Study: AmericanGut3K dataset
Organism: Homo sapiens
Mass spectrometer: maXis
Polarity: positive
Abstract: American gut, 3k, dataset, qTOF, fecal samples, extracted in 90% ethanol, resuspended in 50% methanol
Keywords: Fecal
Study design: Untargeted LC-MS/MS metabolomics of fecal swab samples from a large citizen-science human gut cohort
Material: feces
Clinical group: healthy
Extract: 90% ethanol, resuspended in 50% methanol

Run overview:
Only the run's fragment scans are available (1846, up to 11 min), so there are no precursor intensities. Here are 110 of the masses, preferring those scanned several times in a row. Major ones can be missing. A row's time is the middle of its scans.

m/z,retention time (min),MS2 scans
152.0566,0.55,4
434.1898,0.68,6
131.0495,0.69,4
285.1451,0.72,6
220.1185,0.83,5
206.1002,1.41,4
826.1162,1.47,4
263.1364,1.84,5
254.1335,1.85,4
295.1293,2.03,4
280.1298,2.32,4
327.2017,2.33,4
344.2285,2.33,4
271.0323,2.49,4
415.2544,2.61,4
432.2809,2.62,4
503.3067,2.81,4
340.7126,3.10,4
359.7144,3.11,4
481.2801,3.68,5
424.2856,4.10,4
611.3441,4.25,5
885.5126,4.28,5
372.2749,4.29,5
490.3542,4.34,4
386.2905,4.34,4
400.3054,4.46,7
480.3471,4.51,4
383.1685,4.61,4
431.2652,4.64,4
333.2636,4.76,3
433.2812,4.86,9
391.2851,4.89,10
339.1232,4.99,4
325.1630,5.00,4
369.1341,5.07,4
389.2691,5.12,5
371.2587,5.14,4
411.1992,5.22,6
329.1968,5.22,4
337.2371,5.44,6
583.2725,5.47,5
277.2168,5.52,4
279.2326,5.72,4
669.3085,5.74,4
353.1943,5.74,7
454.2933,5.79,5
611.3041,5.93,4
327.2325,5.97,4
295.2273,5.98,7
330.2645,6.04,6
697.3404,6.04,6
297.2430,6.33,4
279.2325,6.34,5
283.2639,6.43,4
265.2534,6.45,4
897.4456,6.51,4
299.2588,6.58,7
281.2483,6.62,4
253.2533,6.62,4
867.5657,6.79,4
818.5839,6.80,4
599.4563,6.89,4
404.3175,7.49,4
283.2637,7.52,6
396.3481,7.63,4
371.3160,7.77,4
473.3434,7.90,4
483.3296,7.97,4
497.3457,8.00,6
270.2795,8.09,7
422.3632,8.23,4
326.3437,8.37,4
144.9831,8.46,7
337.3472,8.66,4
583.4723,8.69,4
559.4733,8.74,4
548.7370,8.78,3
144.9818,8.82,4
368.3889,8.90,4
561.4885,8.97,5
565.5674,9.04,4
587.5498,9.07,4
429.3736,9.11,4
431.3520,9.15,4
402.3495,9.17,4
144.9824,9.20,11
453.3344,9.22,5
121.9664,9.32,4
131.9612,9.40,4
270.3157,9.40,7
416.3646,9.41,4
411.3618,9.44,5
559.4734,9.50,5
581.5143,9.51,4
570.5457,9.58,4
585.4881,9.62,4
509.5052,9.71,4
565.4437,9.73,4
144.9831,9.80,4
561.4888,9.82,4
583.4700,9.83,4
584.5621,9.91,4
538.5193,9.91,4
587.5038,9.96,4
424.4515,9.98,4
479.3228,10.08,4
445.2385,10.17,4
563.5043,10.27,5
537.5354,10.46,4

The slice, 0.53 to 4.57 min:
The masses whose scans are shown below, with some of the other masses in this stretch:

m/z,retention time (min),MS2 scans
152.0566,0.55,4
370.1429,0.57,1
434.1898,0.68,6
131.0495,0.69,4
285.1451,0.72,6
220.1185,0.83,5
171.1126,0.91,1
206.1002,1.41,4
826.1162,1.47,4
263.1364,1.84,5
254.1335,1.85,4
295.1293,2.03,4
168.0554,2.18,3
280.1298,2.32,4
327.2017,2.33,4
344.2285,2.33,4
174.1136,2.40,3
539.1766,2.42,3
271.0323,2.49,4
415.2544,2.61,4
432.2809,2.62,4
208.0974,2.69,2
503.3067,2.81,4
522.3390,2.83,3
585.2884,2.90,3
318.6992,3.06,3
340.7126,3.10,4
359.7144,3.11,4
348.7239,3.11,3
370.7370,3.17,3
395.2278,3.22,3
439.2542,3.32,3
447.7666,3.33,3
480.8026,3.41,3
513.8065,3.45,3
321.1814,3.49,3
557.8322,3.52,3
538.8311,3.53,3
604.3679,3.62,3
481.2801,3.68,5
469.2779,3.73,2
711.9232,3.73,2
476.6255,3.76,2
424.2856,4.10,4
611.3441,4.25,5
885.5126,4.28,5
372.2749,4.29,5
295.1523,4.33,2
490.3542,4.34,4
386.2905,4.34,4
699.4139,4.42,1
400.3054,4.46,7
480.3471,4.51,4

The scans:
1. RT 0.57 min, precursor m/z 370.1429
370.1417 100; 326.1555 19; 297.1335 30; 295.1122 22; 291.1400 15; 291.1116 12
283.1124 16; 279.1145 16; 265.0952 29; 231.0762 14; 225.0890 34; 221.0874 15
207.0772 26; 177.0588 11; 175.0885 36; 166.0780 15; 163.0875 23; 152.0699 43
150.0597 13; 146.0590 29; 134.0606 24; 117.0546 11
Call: Neutral losses: CO2 to 326.1555, C2H5NO2 to 295.1122. By mass alone: 117.0546 C5H9O3+. No confident formula. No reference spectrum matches.

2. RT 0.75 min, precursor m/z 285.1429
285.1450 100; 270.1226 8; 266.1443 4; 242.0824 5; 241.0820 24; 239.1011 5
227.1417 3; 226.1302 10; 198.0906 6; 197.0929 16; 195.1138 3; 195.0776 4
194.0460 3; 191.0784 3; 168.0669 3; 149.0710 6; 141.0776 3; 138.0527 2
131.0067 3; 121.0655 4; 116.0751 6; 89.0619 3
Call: Neutral losses: C2H6O to 239.1011. By mass alone: 141.0776 C5H9N4O+. No confident formula. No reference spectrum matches.

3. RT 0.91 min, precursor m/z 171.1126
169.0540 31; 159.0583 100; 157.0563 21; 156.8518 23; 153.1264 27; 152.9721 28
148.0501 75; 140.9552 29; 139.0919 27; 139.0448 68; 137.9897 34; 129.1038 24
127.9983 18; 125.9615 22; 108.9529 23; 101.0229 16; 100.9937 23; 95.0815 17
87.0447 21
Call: Tentative composition C8H15N2O2+. Much of the strong signal is not assigned to this ion.

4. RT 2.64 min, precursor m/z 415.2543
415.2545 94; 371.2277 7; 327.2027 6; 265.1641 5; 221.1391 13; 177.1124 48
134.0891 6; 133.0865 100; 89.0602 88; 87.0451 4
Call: Putatively Nonaethylene glycol (C18H38O10, [M+H]+): C(COCCO)OCCOCCOCCOCCOCCOCCOCCO. Belongs to Organic oxygen compounds / Organooxygen compounds.
Fragment ions: 87.0451: C4H7O2+; 89.0602: C4H9O2+; 133.0865: C6H13O3+; 177.1124: C8H17O4+; 221.1391: C10H21O5+; 327.2027: C14H31O8+ (C4H8O2 lost); 371.2277: C16H35O9+ (C2H4O lost); 415.2545: C18H39O10+ (precursor)

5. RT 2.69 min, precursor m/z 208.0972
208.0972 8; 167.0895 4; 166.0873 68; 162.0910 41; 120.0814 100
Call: [M+H]+ of N-acetylphenylalanine (C11H13NO3); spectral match. CC(=O)NC(Cc1ccccc1)C(=O)O. Class: Organic acids and derivatives > Carboxylic acids and derivatives.
Fragment ions: 120.0814: C8H10N+ phenylalanine immonium; 166.0873: C9H12NO2+ (C2H2O lost); 208.0972: C11H14NO3+ (precursor)

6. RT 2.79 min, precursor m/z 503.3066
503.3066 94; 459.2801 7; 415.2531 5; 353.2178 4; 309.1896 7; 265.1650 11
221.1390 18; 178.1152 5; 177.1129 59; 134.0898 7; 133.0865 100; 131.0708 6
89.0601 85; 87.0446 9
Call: undecaethylene glycol, C22H46O12, [M+H]+, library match (level 2). SMILES OCCOCCOCCOCCOCCOCCOCCOCCOCCOCCOCCO. (Organooxygen compounds).
Fragment ions: 87.0446: C4H7O2+; 89.0601: C4H9O2+; 131.0708: C6H11O3+; 133.0865: C6H13O3+; 177.1129: C8H17O4+; 221.1390: C10H21O5+; 265.1650: C12H25O6+; 503.3066: C22H47O12+ (precursor)

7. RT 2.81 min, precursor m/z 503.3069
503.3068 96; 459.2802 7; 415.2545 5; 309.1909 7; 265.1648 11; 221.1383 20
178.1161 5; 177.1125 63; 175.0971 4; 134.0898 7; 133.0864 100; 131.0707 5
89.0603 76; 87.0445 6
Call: [M+H]+, C22H46O12, C(COCCOCCOCCOCCOCCO)OCCOCCOCCOCCOCCO, undecaethylene glycol [level 2]. Compound class: Organic oxygen compounds / Organooxygen compounds.
Fragment ions: 87.0445: C4H7O2+; 89.0603: C4H9O2+; 131.0707: C6H11O3+; 133.0864: C6H13O3+; 175.0971: C8H15O4+; 177.1125: C8H17O4+; 221.1383: C10H21O5+; 265.1648: C12H25O6+; 503.3068: C22H47O12+ (precursor)

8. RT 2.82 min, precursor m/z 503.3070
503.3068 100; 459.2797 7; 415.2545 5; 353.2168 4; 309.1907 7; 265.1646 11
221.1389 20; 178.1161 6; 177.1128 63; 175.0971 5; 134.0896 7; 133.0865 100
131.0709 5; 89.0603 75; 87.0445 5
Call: Putatively undecaethylene glycol (C22H46O12, [M+H]+): OCCOCCOCCOCCOCCOCCOCCOCCOCCOCCOCCO. Compound class: Organic oxygen compounds / Organooxygen compounds.
Fragment ions: 87.0445: C4H7O2+; 89.0603: C4H9O2+; 131.0709: C6H11O3+; 133.0865: C6H13O3+; 175.0971: C8H15O4+; 177.1128: C8H17O4+; 221.1389: C10H21O5+; 265.1646: C12H25O6+; 503.3068: C22H47O12+ (precursor)

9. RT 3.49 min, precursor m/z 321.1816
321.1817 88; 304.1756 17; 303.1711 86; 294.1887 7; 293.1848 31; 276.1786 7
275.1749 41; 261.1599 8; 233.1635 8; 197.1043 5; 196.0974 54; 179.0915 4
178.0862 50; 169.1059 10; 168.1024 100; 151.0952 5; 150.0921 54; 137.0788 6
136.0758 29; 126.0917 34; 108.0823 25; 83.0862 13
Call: Likely formula C17H24N2O4 ([M+H]+, ion C17H25N2O4+). Confidence 0.91.
Fragment ions: 83.0862: C6H11+; 126.0917: C7H12NO+; 136.0758: C8H10NO+; 150.0921: C9H12NO+; 168.1024: C9H14NO2+; 178.0862: C10H12NO2+; 196.0974: C10H14NO3+; 261.1599: C15H21N2O2+ (C2H4O2 lost); 303.1711: C17H23N2O3+ (H2O lost); 321.1817: C17H25N2O4+ (precursor)

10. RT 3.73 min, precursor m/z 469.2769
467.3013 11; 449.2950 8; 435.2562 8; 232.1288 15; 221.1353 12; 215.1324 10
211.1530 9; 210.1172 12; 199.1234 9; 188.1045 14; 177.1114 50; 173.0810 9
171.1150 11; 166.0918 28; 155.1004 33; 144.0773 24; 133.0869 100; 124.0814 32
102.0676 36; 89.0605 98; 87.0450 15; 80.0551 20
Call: By mass alone: 144.0773 C5H10N3O2+, 133.0869 C6H13O3+, 89.0605 C4H9O2+, 87.0450 C4H7O2+. No confident formula. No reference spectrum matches.

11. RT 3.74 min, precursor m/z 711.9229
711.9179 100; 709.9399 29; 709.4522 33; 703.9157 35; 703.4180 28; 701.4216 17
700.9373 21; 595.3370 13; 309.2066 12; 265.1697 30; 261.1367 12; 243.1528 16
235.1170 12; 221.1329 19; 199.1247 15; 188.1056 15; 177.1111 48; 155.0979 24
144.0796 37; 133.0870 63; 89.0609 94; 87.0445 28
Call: By mass alone: 133.0870 C6H13O3+, 89.0609 C4H9O2+, 87.0445 C4H7O2+. No confident formula. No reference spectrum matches.

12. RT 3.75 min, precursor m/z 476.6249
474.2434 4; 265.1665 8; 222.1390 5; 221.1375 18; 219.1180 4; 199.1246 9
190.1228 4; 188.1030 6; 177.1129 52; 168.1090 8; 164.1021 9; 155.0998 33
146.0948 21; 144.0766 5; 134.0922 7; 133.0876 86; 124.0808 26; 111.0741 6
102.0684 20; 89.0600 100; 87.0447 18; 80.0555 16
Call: By mass alone: 89.0600 C4H9O2+, 87.0447 C4H7O2+. No confident formula. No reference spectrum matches.

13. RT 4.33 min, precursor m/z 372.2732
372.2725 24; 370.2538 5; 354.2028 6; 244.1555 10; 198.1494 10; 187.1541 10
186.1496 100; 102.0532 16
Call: Tentative composition C20H38NO5+. A better scan would help confirm this. Confidence 0.77.
Fragment ions: 186.1496: C10H20NO2+; 198.1494: C11H20NO2+; 244.1555: C12H22NO4+; 372.2725: C20H38NO5+ (precursor)

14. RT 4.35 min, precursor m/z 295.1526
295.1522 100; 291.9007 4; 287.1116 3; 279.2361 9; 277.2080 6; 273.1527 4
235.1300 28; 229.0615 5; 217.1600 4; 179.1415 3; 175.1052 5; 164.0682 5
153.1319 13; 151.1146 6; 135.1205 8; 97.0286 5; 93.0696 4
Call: Tentative composition C14H24NaO5+. A better scan would help confirm this.

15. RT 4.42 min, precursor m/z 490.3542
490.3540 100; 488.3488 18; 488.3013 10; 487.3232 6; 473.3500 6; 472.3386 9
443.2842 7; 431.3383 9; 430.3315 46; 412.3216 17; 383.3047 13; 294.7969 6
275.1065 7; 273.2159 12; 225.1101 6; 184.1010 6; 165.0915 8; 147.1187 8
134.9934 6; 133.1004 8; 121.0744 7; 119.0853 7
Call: Tentative composition C29H48NO5+.

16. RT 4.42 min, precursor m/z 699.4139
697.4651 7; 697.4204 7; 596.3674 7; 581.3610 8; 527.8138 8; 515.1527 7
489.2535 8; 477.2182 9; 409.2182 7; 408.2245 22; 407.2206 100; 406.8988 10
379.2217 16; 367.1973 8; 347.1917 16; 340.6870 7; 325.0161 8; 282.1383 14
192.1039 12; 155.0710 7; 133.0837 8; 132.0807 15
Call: By mass alone: 132.0807 C9H10N+. No confident formula. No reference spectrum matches.

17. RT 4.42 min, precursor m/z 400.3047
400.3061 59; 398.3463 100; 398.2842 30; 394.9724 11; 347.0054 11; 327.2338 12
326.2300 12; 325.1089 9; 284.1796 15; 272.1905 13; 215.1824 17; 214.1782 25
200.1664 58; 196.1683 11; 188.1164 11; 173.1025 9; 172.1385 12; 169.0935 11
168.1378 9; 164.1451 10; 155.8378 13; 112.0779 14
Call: Tentative composition C22H42NO5+. A better scan would help confirm this. Much of the strong signal is not assigned to this ion.

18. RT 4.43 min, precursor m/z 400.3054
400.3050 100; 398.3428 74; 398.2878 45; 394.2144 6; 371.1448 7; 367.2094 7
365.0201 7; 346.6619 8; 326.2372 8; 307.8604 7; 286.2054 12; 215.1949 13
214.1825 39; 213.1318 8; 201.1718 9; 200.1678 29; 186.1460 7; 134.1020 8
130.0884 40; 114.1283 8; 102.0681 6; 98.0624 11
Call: Tentative composition C22H42NO5+. A better scan would help confirm this. Much of the strong signal is not assigned to this ion.

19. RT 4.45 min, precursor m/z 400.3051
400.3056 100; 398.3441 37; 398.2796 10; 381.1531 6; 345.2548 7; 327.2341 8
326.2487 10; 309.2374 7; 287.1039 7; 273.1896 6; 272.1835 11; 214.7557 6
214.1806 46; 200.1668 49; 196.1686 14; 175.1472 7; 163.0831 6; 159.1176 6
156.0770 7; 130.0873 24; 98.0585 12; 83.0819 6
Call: Tentative composition C22H42NO5+. A better scan would help confirm this.

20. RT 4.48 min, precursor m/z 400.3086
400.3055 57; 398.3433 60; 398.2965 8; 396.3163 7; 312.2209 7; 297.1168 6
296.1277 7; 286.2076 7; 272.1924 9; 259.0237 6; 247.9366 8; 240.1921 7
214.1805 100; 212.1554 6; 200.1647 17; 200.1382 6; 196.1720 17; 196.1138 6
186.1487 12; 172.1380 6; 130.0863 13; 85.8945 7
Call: Tentative composition C22H42NO5+. A better scan would help confirm this. Confidence 0.83.
Fragment ions: 130.0863: C6H12NO2+; 186.1487: C10H20NO2+; 196.1138: C14H14N+; 200.1647: C11H22NO2+; 214.1805: C12H24NO2+; 400.3055: C22H42NO5+ (precursor)

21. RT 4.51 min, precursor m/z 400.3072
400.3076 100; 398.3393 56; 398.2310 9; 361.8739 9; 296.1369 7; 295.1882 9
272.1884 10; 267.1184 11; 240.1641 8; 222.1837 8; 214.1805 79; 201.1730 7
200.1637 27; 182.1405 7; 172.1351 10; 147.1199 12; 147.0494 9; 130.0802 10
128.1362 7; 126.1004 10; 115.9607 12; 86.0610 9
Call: Tentative composition C22H42NO5+.

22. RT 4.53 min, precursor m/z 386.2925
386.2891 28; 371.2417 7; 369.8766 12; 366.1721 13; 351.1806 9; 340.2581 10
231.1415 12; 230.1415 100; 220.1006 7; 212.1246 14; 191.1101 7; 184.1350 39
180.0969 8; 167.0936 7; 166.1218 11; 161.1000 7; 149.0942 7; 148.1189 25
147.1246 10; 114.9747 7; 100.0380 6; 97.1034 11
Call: By mass alone: 147.1246 C5H15N4O+. No confident formula. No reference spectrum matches.

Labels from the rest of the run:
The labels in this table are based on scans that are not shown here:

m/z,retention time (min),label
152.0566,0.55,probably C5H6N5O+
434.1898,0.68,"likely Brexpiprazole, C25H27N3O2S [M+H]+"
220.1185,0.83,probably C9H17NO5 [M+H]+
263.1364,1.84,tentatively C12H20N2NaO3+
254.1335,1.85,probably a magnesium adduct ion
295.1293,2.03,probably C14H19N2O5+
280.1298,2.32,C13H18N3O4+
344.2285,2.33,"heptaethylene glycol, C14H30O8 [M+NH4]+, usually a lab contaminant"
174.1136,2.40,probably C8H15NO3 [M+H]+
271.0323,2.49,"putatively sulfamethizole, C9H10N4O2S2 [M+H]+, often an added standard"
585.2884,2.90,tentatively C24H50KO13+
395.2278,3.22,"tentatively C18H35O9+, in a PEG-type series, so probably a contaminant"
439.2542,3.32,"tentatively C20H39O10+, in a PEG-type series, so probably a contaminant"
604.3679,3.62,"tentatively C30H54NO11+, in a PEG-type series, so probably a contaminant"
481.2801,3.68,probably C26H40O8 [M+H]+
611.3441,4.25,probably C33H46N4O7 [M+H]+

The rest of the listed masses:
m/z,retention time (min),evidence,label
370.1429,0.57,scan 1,not assigned
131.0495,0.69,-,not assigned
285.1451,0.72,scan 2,not assigned
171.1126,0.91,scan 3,tentatively C8H15N2O2+ (the spectrum may be mixed)
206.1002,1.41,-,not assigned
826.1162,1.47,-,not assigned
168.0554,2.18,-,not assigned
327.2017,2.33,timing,"probably [M+H]+ of the molecule that gives 344.2285 (heptaethylene glycol), usually a lab contaminant"
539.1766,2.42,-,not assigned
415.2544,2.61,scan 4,"putatively Nonaethylene glycol, C18H38O10 [M+H]+, usually a lab contaminant"
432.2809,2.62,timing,"probably [M+NH4]+ of the molecule that gives 415.2544 (putatively Nonaethylene glycol), usually a lab contaminant"
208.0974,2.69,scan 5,"putatively N-acetylphenylalanine, C11H13NO3 [M+H]+"
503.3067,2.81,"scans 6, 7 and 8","putatively undecaethylene glycol, C22H46O12 [M+H]+, usually a lab contaminant"
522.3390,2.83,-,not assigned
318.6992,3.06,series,"likely a PEG-type polymer or detergent, one of a series with steps of C2H4O"
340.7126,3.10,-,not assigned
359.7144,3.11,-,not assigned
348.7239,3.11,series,"likely a PEG-type polymer or detergent, one of a series with steps of C2H4O"
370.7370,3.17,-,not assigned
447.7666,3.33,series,"likely a PEG-type polymer or detergent, one of a series with steps of C2H4O"
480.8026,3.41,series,"likely a PEG-type polymer or detergent, one of a series with steps of C2H4O"
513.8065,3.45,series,"likely a PEG-type polymer or detergent, one of a series with steps of C2H4O"
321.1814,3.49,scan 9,probably C17H24N2O4 [M+H]+
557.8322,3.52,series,"likely a PEG-type polymer or detergent, one of a series with steps of C2H4O"
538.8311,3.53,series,"likely a PEG-type polymer or detergent, one of a series with steps of C2H4O"
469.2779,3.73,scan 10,not assigned
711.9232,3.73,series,"likely a PEG-type polymer or detergent, one of a series with steps of C2H4O"
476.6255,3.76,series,"likely a PEG-type polymer or detergent, one of a series with steps of C2H4O"
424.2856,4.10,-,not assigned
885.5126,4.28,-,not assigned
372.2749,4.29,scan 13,tentatively C20H38NO5+
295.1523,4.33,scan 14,tentatively C14H24NaO5+
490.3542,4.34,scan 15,tentatively C29H48NO5+
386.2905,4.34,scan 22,not assigned
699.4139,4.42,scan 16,not assigned
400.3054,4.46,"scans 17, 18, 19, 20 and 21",tentatively C22H42NO5+ (the spectrum may be mixed)
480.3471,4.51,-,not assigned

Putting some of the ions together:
- At 2.33 min, 2 masses probably come from one molecule, heptaethylene glycol (C14H30O8), usually a lab contaminant: 344.2285 [M+NH4]+ and 327.2017 [M+H]+.
- At 2.61 min, 2 masses probably come from one molecule, putatively Nonaethylene glycol (C18H38O10), usually a lab contaminant: 415.2544 [M+H]+ and 432.2809 [M+NH4]+.